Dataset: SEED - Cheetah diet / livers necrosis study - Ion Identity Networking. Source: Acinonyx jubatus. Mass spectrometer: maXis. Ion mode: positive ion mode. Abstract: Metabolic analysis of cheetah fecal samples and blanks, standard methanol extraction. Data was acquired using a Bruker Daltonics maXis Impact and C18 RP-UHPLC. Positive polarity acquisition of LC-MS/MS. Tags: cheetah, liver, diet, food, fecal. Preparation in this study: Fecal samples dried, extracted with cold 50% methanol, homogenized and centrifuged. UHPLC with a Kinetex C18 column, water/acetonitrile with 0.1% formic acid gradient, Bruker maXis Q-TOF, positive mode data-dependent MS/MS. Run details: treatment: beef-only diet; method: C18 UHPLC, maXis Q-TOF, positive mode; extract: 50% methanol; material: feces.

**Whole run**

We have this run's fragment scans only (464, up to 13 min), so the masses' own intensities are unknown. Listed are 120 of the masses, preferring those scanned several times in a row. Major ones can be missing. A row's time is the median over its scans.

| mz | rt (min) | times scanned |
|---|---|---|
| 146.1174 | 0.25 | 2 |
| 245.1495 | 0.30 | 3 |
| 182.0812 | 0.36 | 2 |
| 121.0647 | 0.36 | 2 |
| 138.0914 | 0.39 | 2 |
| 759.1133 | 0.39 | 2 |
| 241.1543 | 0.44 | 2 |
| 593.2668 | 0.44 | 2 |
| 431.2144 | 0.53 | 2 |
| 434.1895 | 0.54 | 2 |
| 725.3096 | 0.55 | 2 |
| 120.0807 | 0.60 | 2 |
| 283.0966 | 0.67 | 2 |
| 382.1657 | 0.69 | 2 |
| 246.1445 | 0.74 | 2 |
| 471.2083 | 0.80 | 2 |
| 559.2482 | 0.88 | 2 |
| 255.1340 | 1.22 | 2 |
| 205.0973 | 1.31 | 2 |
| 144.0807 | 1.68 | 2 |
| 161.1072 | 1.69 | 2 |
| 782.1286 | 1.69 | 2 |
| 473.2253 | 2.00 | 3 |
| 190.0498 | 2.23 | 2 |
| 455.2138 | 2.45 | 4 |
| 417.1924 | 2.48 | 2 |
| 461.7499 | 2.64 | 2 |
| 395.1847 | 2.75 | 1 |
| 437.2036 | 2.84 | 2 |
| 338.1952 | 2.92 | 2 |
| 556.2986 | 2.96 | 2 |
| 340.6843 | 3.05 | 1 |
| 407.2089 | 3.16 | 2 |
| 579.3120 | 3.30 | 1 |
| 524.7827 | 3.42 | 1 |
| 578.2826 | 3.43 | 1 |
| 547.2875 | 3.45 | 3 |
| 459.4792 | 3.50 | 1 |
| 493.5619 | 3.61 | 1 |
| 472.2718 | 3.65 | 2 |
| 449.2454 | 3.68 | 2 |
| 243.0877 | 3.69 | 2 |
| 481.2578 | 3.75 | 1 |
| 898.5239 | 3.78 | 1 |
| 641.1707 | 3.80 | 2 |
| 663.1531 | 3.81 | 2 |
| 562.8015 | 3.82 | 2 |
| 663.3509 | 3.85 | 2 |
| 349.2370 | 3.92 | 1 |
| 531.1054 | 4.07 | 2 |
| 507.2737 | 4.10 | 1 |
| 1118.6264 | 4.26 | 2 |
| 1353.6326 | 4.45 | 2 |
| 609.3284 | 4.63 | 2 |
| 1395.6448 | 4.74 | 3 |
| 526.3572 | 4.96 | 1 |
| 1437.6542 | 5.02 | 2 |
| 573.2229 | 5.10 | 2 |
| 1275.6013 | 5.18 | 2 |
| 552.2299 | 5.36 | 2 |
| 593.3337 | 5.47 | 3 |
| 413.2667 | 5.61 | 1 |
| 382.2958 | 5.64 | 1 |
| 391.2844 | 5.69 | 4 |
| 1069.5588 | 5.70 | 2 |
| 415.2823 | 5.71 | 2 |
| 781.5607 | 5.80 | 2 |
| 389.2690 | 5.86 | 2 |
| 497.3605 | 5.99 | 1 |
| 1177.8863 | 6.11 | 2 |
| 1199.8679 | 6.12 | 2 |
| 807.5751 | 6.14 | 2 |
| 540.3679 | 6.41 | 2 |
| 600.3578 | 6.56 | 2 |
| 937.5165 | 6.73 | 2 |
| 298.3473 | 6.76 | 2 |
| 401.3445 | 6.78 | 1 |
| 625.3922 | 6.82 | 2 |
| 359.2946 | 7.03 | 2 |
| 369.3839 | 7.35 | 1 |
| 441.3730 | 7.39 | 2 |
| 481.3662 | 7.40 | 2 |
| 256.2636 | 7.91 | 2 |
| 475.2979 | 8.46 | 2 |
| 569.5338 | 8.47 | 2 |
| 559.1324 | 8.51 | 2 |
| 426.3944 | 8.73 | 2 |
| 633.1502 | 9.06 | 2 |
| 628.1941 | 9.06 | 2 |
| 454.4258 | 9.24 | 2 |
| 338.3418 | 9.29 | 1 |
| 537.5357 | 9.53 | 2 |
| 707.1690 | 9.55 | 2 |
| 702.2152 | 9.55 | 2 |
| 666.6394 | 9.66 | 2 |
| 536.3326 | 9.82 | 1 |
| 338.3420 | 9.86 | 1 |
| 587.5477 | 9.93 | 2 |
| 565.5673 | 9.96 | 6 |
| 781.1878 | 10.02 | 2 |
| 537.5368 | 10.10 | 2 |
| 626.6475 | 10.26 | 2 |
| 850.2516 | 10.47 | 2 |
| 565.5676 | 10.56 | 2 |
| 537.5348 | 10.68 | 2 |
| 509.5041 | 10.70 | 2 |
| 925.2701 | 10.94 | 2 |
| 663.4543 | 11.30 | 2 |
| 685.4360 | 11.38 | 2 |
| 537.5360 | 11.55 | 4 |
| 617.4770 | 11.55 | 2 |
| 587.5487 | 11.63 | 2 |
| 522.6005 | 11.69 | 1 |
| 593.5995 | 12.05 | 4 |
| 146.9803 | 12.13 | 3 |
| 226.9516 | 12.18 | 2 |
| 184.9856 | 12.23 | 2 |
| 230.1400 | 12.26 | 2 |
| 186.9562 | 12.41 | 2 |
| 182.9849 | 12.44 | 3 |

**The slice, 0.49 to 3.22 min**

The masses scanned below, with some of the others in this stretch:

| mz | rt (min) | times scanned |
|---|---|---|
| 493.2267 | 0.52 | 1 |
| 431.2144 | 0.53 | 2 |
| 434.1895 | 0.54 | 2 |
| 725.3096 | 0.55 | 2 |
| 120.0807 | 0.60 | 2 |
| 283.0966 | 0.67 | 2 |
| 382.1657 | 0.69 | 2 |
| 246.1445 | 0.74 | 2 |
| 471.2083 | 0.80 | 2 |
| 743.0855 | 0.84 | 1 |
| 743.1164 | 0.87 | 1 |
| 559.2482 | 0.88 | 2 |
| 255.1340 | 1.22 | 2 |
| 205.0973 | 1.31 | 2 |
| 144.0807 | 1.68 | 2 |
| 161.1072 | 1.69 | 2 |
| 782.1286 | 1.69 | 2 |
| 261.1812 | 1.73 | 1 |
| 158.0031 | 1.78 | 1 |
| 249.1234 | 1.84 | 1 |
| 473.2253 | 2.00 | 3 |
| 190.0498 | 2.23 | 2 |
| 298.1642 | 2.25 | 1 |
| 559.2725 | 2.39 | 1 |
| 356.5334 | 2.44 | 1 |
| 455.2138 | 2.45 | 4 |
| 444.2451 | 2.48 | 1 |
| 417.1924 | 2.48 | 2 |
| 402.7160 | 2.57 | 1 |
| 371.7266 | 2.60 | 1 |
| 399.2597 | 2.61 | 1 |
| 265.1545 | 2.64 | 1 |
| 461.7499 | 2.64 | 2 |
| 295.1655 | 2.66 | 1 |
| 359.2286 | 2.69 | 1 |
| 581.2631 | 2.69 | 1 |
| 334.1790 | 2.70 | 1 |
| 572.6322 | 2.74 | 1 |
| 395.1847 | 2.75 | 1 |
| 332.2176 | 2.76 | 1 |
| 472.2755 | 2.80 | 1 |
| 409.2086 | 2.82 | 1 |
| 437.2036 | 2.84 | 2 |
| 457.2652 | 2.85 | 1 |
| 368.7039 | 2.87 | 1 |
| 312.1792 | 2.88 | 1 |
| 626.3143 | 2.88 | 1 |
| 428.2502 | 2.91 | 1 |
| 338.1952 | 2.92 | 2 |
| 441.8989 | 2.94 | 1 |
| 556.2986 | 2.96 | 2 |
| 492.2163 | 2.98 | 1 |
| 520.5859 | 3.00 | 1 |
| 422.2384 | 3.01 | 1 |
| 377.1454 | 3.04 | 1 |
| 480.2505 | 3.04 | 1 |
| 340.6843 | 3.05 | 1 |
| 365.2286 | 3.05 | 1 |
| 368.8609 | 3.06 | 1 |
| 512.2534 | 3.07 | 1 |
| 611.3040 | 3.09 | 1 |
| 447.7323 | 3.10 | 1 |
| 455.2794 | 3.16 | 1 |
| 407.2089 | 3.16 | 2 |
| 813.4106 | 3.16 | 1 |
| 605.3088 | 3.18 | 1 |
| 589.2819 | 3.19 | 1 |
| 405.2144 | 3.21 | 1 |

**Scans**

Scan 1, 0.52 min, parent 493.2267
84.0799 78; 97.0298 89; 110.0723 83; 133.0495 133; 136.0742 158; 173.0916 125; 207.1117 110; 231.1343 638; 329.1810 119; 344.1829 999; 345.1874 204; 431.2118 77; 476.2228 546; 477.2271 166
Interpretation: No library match. No formula scored well. Small ions: 173.0916 C7H13N2O3+, 133.0495 C5H9O4+.

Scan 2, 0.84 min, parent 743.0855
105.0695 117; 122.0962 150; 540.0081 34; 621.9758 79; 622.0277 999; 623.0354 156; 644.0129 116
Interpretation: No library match. No formula scored well. Small ions: 122.0962 C8H12N+, 105.0695 C8H9+.

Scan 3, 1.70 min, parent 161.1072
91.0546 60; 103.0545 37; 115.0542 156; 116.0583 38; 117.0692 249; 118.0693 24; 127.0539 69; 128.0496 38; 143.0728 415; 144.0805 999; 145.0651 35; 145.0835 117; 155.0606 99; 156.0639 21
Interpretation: Likely Tryptamine, NCCc1c[nH]c2ccccc12 (C10H12N2, [M+H]+). Confidence 0.83. Likely class: Indoles and derivatives.
Peaks: 91.0546: C7H7+; 115.0542: C9H7+; 117.0692: C9H9+; 143.0728: C10H9N+•; 144.0805: C10H10N+
Ranked candidates for C10H12N2 [M+H]+: Tryptamine, NCCc1c[nH]c2ccccc12, p=0.83; something else, p=0.17

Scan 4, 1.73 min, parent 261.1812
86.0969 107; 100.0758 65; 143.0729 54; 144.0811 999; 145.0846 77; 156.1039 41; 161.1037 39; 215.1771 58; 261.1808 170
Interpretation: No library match. Formula candidates: C12H25N2O4+ 0.80. If right, neutral C12H24N2O4, [M+H]+. Under C12H25N2O4+: fragments: 144.0811 C10H10N+, 100.0758 C5H10NO+, 86.0969 C5H12N+.

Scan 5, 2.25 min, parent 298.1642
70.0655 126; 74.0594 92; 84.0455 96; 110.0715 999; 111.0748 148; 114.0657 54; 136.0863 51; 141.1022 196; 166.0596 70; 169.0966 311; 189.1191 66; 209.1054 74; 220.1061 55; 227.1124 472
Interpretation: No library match. No formula scored well. Small ions: 141.1022 C7H13N2O+, 114.0657 C4H8N3O+, 110.0715 C5H8N3+, 70.0655 C4H8N+. Commonly read as 110.0715 (histidine immonium), though other structures fit.

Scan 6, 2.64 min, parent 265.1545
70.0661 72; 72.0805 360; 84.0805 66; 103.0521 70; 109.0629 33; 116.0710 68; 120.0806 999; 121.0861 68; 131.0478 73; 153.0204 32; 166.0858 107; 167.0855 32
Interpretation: Likely formula C14H20N2O3 ([M+H]+, ion C14H21N2O3+). Confidence 0.98. Likely class: Carboxylic acids and derivatives.
Peaks: 72.0805: C4H10N+; 84.0805: C5H10N+; 116.0710: C5H10NO2+; 120.0806: C8H10N+; 166.0858: C9H12NO2+
Ranked candidates for C14H20N2O3 [M+H]+: Valylphenylalanine, CC(C)C(N)C(=O)NC(Cc1ccccc1)C(=O)O, p=0.10; something else, p=0.90

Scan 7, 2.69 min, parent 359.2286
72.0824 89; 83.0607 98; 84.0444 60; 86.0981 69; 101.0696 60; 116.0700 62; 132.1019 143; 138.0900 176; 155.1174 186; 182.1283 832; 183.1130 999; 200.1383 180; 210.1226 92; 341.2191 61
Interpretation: [M+H]+ of C16H30N4O5; a weak lead is Gln-Val-Leu, CC(C)CC(NC(=O)C(NC(=O)C(N)CCC(N)=O)C(C)C)C(=O)O or something close to it. Confidence 0.52.
Peaks: 83.0607: C4H7N2+; 84.0444: C4H6NO+; 116.0700: C5H10NO2+; 132.1019: C6H14NO2+; 138.0900: C6H10N4+•; 155.1174: C8H15N2O+; 182.1283: C9H16N3O+; 183.1130: C9H15N2O2+; 341.2191: C16H29N4O4+
Ranked candidates for C16H30N4O5 [M+H]+: Gln-Val-Leu, CC(C)CC(NC(=O)C(NC(=O)C(N)CCC(N)=O)C(C)C)C(=O)O, p=0.37; Gln-Val-Ile, CCC(C)C(NC(=O)C(NC(=O)C(N)CCC(N)=O)C(C)C)C(=O)O, p=0.11; something else, p=0.52

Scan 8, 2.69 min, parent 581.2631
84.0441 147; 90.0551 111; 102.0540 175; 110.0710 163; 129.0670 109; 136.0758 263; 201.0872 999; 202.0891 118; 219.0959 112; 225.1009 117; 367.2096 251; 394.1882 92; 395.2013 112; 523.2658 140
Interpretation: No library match. No formula scored well. Small ions: 136.0758 C8H10NO+, 110.0710 C5H8N3+, 90.0551 C3H8NO2+, 84.0441 C4H6NO+. Commonly read as 136.0758 (tyrosine immonium), 110.0710 (histidine immonium), though other structures fit.

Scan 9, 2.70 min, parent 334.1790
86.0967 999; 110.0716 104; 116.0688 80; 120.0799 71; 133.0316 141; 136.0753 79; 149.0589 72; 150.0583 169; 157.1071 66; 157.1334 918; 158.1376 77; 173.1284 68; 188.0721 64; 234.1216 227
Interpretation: Likely formula C14H27N3O4S ([M+H]+, ion C14H28N3O4S+). Confidence 0.94.
Peaks: 86.0967: C5H12N+; 110.0716: C5H8N3+; 120.0799: C8H10N+; 133.0316: C5H9O2S+; 136.0753: C8H10NO+; 149.0589: C9H9O2+; 150.0583: C5H12NO2S+; 157.1334: C8H17N2O+; 173.1284: C8H17N2O2+

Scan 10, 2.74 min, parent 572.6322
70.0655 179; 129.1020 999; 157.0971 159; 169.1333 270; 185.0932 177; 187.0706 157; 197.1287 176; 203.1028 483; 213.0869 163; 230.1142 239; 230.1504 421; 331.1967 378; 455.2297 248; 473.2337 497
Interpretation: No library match. No formula scored well. Small ions: 169.1333 C9H17N2O+, 157.0971 C7H13N2O2+, 129.1020 C6H13N2O+, 70.0655 C4H8N+. Commonly read as 70.0655 (proline immonium), though other structures fit.

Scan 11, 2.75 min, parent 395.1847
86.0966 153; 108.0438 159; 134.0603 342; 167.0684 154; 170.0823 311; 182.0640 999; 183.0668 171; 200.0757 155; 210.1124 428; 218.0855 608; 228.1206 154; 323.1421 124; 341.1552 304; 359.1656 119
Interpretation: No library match. No formula scored well. Small ions: 86.0966 C5H12N+. Commonly read as 86.0966 (leucine or isoleucine immonium), though other structures fit.

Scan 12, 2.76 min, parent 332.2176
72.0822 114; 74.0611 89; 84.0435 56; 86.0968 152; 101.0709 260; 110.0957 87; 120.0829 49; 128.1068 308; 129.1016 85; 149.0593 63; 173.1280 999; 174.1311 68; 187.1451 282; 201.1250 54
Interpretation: Likely formula C15H29N3O5 ([M+H]+, ion C15H30N3O5+). Confidence 0.99. Likely class: Carboxylic acids and derivatives.
Peaks: 84.0435: C4H6NO+; 86.0968: C5H12N+; 101.0709: C4H9N2O+; 110.0957: C7H12N+; 128.1068: C7H14NO+; 129.1016: C6H13N2O+; 149.0593: C9H9O2+; 173.1280: C8H17N2O2+
Ranked candidates for C15H29N3O5 [M+H]+: Thr-Val-Ile, CCC(C)C(NC(=O)C(NC(=O)C(N)C(C)O)C(C)C)C(=O)O, p=0.19; Thr-Val-Leu, CC(C)CC(NC(=O)C(NC(=O)C(N)C(C)O)C(C)C)C(=O)O, p=0.17; something else, p=0.64

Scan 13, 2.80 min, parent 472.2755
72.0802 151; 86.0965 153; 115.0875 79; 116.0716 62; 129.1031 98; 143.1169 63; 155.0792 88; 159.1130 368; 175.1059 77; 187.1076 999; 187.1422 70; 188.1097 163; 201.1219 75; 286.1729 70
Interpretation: Ion formula probably C21H38N5O7+. Confidence 0.53.
Peaks: 72.0802: C4H10N+; 86.0965: C5H12N+; 115.0875: C5H11N2O+; 116.0716: C5H10NO2+; 129.1031: C6H13N2O+; 159.1130: C7H15N2O2+; 187.1076: C8H15N2O3+; 286.1729: C8H24N5O6+

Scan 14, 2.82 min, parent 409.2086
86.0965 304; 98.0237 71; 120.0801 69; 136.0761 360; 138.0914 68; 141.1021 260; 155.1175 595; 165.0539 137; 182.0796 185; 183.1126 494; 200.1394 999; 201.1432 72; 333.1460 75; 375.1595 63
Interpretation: [M+H]+ of C19H28N4O6; a weak lead is Asn-Leu-Tyr, CC(C)CC(NC(=O)C(N)CC(N)=O)C(=O)NC(Cc1ccc(O)cc1)C(=O)O or something close to it. Confidence 0.52. Likely class: Polypeptides.
Peaks: 86.0965: C5H12N+; 98.0237: C4H4NO2+; 120.0801: C8H10N+; 136.0761: C8H10NO+; 138.0914: C8H12NO+; 141.1021: C7H13N2O+; 155.1175: C8H15N2O+; 165.0539: C9H9O3+; 182.0796: C7H10N4O2+•; 183.1126: C9H15N2O2+; 200.1394: C9H18N3O2+
Ranked candidates for C19H28N4O6 [M+H]+: Asn-Leu-Tyr, CC(C)CC(NC(=O)C(N)CC(N)=O)C(=O)NC(Cc1ccc(O)cc1)C(=O)O, p=0.42; Asn-Ile-Tyr, CCC(C)C(NC(=O)C(N)CC(N)=O)C(=O)NC(Cc1ccc(O)cc1)C(=O)O, p=0.10; something else, p=0.48

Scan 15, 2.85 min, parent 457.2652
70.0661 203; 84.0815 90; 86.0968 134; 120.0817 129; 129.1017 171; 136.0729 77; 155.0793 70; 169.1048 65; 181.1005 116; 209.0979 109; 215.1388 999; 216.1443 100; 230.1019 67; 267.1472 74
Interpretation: Likely formula C21H36N4O7 ([M+H]+, ion C21H37N4O7+). Confidence 0.94. Likely class: Polypeptides.
Peaks: 70.0661: C4H8N+; 84.0815: C5H10N+; 86.0968: C5H12N+; 120.0817: C8H10N+; 129.1017: C6H13N2O+; 181.1005: C14H13+; 215.1388: C10H19N2O3+; 230.1019: C10H16NO5+

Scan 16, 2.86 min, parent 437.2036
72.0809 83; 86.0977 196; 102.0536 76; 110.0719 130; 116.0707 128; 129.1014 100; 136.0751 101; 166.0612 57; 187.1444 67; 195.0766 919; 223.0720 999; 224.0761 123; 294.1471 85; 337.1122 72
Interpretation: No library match. No formula scored well. Small ions: 116.0707 C5H10NO2+, 72.0809 C4H10N+.

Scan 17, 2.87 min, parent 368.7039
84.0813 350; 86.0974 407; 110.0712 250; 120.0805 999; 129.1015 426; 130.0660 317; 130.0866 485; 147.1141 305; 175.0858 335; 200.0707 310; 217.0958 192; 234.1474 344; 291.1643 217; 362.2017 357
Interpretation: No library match. No formula scored well. Small ions: 130.0866 C6H12NO2+, 120.0805 C8H10N+, 110.0712 C5H8N3+. Commonly read as 120.0805 (phenylalanine immonium), 110.0712 (histidine immonium), though other structures fit.

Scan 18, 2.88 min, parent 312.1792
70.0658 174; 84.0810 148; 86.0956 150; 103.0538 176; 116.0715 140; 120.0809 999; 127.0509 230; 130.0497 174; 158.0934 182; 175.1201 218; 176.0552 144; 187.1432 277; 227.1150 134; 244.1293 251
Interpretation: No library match. No formula scored well. Small ions: 130.0497 C5H8NO3+, 120.0809 C8H10N+, 103.0538 C8H7+, 84.0810 C5H10N+. Commonly read as 120.0809 (phenylalanine immonium), though other structures fit.

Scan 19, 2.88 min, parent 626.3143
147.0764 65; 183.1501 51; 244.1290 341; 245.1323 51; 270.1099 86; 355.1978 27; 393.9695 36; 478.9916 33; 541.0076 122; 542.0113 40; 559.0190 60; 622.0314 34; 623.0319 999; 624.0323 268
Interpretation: Ion formula probably C27H44N7O10+. Some main peaks are unassigned, so the spectrum may be mixed.

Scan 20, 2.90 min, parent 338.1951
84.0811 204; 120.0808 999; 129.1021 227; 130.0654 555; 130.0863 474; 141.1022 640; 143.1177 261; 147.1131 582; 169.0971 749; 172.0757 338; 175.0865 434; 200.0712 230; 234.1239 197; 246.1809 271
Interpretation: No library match. No formula scored well. Small ions: 147.1131 C6H15N2O2+, 143.1177 C7H15N2O+, 141.1022 C7H13N2O+, 130.0863 C6H12NO2+, 130.0654 C9H8N+, 129.1021 C6H13N2O+, 120.0808 C8H10N+, 84.0811 C5H10N+. Commonly read as 130.0654 (indole methylene), 120.0808 (phenylalanine immonium), 84.0811 (lysine or pipecolate immonium), though other structures fit.

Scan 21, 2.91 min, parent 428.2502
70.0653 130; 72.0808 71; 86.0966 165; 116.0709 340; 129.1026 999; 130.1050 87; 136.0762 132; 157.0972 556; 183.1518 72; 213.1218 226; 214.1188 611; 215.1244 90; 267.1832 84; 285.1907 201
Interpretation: [M+H]+ of C19H33N5O6; a weak lead is CC(C)C(NC(=O)CN)C(=O)NCC(=O)NC(C(=O)N1CCCC1C(=O)O)C(C)C or something close to it. Confidence 0.58. Likely class: Polypeptides.
Peaks: 70.0653: C4H8N+; 72.0808: C4H10N+; 86.0966: C5H12N+; 116.0709: C5H10NO2+; 129.1026: C6H13N2O+; 136.0762: C8H10NO+; 157.0972: C7H13N2O2+; 213.1218: C8H15N5O2+•; 214.1188: C9H16N3O3+

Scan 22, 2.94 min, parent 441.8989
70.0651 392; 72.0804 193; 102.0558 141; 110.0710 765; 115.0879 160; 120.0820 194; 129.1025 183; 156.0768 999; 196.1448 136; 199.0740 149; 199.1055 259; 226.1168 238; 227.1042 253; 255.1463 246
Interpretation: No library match. No formula scored well. Small ions: 156.0768 C6H10N3O2+, 129.1025 C6H13N2O+, 110.0710 C5H8N3+, 72.0804 C4H10N+, 70.0651 C4H8N+. Commonly read as 110.0710 (histidine immonium), 70.0651 (proline immonium), though other structures fit.

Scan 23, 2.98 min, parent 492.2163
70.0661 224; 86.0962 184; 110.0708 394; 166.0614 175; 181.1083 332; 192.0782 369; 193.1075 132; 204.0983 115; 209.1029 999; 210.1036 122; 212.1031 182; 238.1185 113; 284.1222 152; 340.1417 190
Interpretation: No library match. No formula scored well. Small ions: 110.0708 C5H8N3+, 86.0962 C5H12N+. Commonly read as 110.0708 (histidine immonium), 86.0962 (leucine or isoleucine immonium), though other structures fit.

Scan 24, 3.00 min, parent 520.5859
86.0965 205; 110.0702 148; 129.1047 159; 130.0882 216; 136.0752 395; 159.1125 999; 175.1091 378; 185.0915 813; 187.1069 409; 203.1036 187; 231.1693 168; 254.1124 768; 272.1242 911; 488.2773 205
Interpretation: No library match. No formula scored well. Small ions: 159.1125 C7H15N2O2+, 136.0752 C8H10NO+, 86.0965 C5H12N+. Commonly read as 136.0752 (tyrosine immonium), 86.0965 (leucine or isoleucine immonium), though other structures fit.

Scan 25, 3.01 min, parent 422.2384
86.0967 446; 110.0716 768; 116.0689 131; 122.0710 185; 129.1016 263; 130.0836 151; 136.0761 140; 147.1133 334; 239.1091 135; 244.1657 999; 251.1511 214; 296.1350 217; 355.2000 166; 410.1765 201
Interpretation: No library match. No formula scored well. Small ions: 147.1133 C6H15N2O2+, 136.0761 C8H10NO+, 122.0710 C6H8N3+, 110.0716 C5H8N3+, 86.0967 C5H12N+. Commonly read as 110.0716 (histidine immonium), 86.0967 (leucine or isoleucine immonium), though other structures fit.

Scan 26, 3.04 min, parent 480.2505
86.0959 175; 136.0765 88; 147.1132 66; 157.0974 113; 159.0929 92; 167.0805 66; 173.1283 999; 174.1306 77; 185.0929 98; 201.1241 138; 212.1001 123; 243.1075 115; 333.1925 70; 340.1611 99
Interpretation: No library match. No formula scored well. Small ions: 173.1283 C8H17N2O2+, 157.0974 C7H13N2O2+, 147.1132 C6H15N2O2+.

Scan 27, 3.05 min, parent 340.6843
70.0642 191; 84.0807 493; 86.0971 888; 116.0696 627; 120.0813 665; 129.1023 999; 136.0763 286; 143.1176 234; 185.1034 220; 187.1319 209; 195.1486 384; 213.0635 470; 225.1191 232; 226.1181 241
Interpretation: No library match. No formula scored well. Small ions: 129.1023 C6H13N2O+, 120.0813 C8H10N+, 84.0807 C5H10N+. Commonly read as 120.0813 (phenylalanine immonium), 84.0807 (lysine or pipecolate immonium), though other structures fit.

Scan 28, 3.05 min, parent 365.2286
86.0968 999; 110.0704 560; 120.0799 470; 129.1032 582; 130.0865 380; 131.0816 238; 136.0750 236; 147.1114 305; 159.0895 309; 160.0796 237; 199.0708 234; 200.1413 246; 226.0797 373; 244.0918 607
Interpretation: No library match. No formula scored well. Small ions: 131.0816 C5H11N2O2+, 130.0865 C6H12NO2+, 86.0968 C5H12N+. Commonly read as 86.0968 (leucine or isoleucine immonium), though other structures fit.

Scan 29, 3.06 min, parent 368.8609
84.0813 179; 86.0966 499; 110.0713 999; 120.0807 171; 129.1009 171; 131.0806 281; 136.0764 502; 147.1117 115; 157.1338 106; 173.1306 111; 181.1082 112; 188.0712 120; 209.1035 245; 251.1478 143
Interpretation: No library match. No formula scored well. Small ions: 157.1338 C8H17N2O+, 120.0807 C8H10N+, 110.0713 C5H8N3+, 86.0966 C5H12N+, 84.0813 C5H10N+. Commonly read as 120.0807 (phenylalanine immonium), 110.0713 (histidine immonium), 86.0966 (leucine or isoleucine immonium), though other structures fit.

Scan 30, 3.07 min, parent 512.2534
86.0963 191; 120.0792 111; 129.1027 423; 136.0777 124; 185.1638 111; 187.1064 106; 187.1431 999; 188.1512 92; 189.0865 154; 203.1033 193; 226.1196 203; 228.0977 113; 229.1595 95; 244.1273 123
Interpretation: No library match. No formula scored well. Small ions: 129.1027 C6H13N2O+, 86.0963 C5H12N+. Commonly read as 86.0963 (leucine or isoleucine immonium), though other structures fit.

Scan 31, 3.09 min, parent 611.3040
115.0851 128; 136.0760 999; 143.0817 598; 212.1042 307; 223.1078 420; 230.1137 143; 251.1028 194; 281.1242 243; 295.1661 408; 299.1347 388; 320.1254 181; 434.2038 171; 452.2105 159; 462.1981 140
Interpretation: Likely formula C27H42N6O10 ([M+H]+, ion C27H43N6O10+). Confidence 0.95. Likely class: Polypeptides.
Peaks: 136.0760: C8H10NO+; 143.0817: C6H11N2O2+; 212.1042: C11H16O4+•; 223.1078: C11H15N2O3+; 230.1137: C9H16N3O4+; 251.1028: C12H15N2O4+; 281.1242: C12H17N4O4+; 299.1347: C12H19N4O5+; 320.1254: C17H20O6+•; 434.2038: C20H28N5O6+; 452.2105: C17H32N4O10+•; 462.1981: C21H28N5O7+
Ranked candidates for C27H42N6O10 [M+H]+: CC(C)CC(NC(=O)C(Cc1ccc(O)cc1)NC(=O)C(CO)NC(=O)C(CO)NC(=O)C(C)NC(=O)C(C)N)C(=O)O (in silico), p=0.10; CCC(C)C(NC(=O)C(Cc1ccc(O)cc1)NC(=O)C(CO)NC(=O)C(CO)NC(=O)C(C)NC(=O)C(C)N)C(=O)O (in silico), p=0.05; something else, p=0.85

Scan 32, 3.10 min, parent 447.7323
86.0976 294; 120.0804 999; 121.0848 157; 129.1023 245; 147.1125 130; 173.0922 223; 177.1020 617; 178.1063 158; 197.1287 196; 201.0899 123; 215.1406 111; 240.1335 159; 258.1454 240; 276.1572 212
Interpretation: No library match. No formula scored well. Small ions: 173.0922 C7H13N2O3+, 147.1125 C6H15N2O2+, 129.1023 C6H13N2O+, 120.0804 C8H10N+. Commonly read as 120.0804 (phenylalanine immonium), though other structures fit.

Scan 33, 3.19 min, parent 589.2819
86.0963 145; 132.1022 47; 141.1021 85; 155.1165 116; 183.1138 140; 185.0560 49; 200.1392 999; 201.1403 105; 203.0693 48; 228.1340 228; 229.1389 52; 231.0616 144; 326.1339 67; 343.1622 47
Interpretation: Likely formula C24H40N6O11 ([M+H]+, ion C24H41N6O11+). Confidence 0.98. Likely class: Carboxylic acids and derivatives.
Peaks: 86.0963: C5H12N+; 132.1022: C6H14NO2+; 141.1021: C7H13N2O+; 183.1138: C9H15N2O2+; 185.0560: C7H9N2O4+; 200.1392: C9H18N3O2+; 228.1340: C10H18N3O3+; 326.1339: C14H20N3O6+; 343.1622: C14H23N4O6+
Ranked candidates for C24H40N6O11 [M+H]+: CCC(C)C(NC(=O)C(N)CC(N)=O)C(=O)NC(CC(=O)O)C(=O)NC(CC(=O)O)C(=O)NC(CC(C)C)C(=O)O (in silico), p=0.06; CC(C)CC(NC(=O)C(CC(=O)O)NC(=O)C(CC(=O)O)NC(=O)C(CC(C)C)NC(=O)C(N)CC(N)=O)C(=O)O (in silico), p=0.04; something else, p=0.90

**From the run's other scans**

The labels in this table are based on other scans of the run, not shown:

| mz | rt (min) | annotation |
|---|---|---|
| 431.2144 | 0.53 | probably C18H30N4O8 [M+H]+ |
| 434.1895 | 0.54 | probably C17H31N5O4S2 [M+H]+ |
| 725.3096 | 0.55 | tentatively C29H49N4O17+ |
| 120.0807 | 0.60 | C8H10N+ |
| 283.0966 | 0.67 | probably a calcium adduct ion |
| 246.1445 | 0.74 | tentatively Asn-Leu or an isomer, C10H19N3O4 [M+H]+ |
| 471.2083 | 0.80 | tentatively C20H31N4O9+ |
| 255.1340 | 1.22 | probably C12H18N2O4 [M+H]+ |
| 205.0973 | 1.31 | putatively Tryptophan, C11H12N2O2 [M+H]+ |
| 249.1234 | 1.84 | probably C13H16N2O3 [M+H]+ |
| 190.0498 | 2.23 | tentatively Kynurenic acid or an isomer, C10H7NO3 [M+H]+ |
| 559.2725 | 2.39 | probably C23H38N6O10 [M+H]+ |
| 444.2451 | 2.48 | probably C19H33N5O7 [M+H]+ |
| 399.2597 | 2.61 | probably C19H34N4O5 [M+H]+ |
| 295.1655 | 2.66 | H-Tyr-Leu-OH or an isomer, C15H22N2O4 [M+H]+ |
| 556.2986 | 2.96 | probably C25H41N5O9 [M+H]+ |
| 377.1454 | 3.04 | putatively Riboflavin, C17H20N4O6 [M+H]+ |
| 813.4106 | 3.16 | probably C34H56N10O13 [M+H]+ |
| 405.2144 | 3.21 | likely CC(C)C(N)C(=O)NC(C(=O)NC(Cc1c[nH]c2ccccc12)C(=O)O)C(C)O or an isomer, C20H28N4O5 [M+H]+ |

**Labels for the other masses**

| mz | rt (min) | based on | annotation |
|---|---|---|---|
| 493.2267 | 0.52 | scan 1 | unassigned |
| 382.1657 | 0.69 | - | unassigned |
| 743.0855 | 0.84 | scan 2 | unassigned |
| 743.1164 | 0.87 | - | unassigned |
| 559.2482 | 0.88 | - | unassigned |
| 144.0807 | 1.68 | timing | probably [M+H-NH3]+ of the molecule that gives 161.1072 (likely Tryptamine) |
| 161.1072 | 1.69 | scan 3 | likely Tryptamine, C10H12N2 [M+H]+ |
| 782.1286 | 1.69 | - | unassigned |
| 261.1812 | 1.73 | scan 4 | unassigned |
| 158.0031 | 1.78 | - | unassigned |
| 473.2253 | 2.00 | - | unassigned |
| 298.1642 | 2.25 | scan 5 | unassigned |
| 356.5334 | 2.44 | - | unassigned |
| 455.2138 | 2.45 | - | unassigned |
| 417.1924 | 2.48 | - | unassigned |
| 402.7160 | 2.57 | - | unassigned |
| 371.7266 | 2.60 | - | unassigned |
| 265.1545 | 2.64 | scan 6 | probably C14H20N2O3 [M+H]+ |
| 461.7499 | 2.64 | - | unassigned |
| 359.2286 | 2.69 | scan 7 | tentatively Gln-Val-Leu or an isomer, C16H30N4O5 [M+H]+ |
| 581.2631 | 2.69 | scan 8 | unassigned |
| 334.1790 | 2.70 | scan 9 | probably C14H27N3O4S [M+H]+ |
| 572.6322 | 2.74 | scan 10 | unassigned |
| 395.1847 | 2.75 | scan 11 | unassigned |
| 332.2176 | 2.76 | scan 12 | probably C15H29N3O5 [M+H]+ |
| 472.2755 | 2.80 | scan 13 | tentatively C21H38N5O7+ |
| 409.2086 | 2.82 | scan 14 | tentatively Asn-Leu-Tyr or an isomer, C19H28N4O6 [M+H]+ |
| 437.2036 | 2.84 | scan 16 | unassigned |
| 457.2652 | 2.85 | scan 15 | probably C21H36N4O7 [M+H]+ |
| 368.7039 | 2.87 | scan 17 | unassigned |
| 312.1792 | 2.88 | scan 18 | unassigned |
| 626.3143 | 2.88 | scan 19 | tentatively C27H44N7O10+ (the spectrum may be mixed) |
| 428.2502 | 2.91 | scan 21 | tentatively CC(C)C(NC(=O)CN)C(=O)NCC(=O)NC(C(=O)N1CCCC1C(=O)O)C(C)C or an isomer, C19H33N5O6 [M+H]+ |
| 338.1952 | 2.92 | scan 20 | unassigned |
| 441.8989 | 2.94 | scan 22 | unassigned |
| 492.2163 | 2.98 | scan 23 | unassigned |
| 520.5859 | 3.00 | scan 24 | unassigned |
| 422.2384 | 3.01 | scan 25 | unassigned |
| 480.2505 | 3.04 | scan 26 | unassigned |
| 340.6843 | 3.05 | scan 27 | unassigned |
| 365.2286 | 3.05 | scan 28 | unassigned |
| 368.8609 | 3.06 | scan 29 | unassigned |
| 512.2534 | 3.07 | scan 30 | unassigned |
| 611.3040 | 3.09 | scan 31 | probably C27H42N6O10 [M+H]+ |
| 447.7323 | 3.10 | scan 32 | unassigned |
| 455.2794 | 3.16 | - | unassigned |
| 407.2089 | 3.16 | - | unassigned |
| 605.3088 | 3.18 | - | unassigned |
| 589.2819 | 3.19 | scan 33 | probably C24H40N6O11 [M+H]+ |

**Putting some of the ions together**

- At 1.69 min, 2 masses probably come from one molecule, likely Tryptamine (C10H12N2): 161.1072 [M+H]+ and 144.0807 [M+H-NH3]+.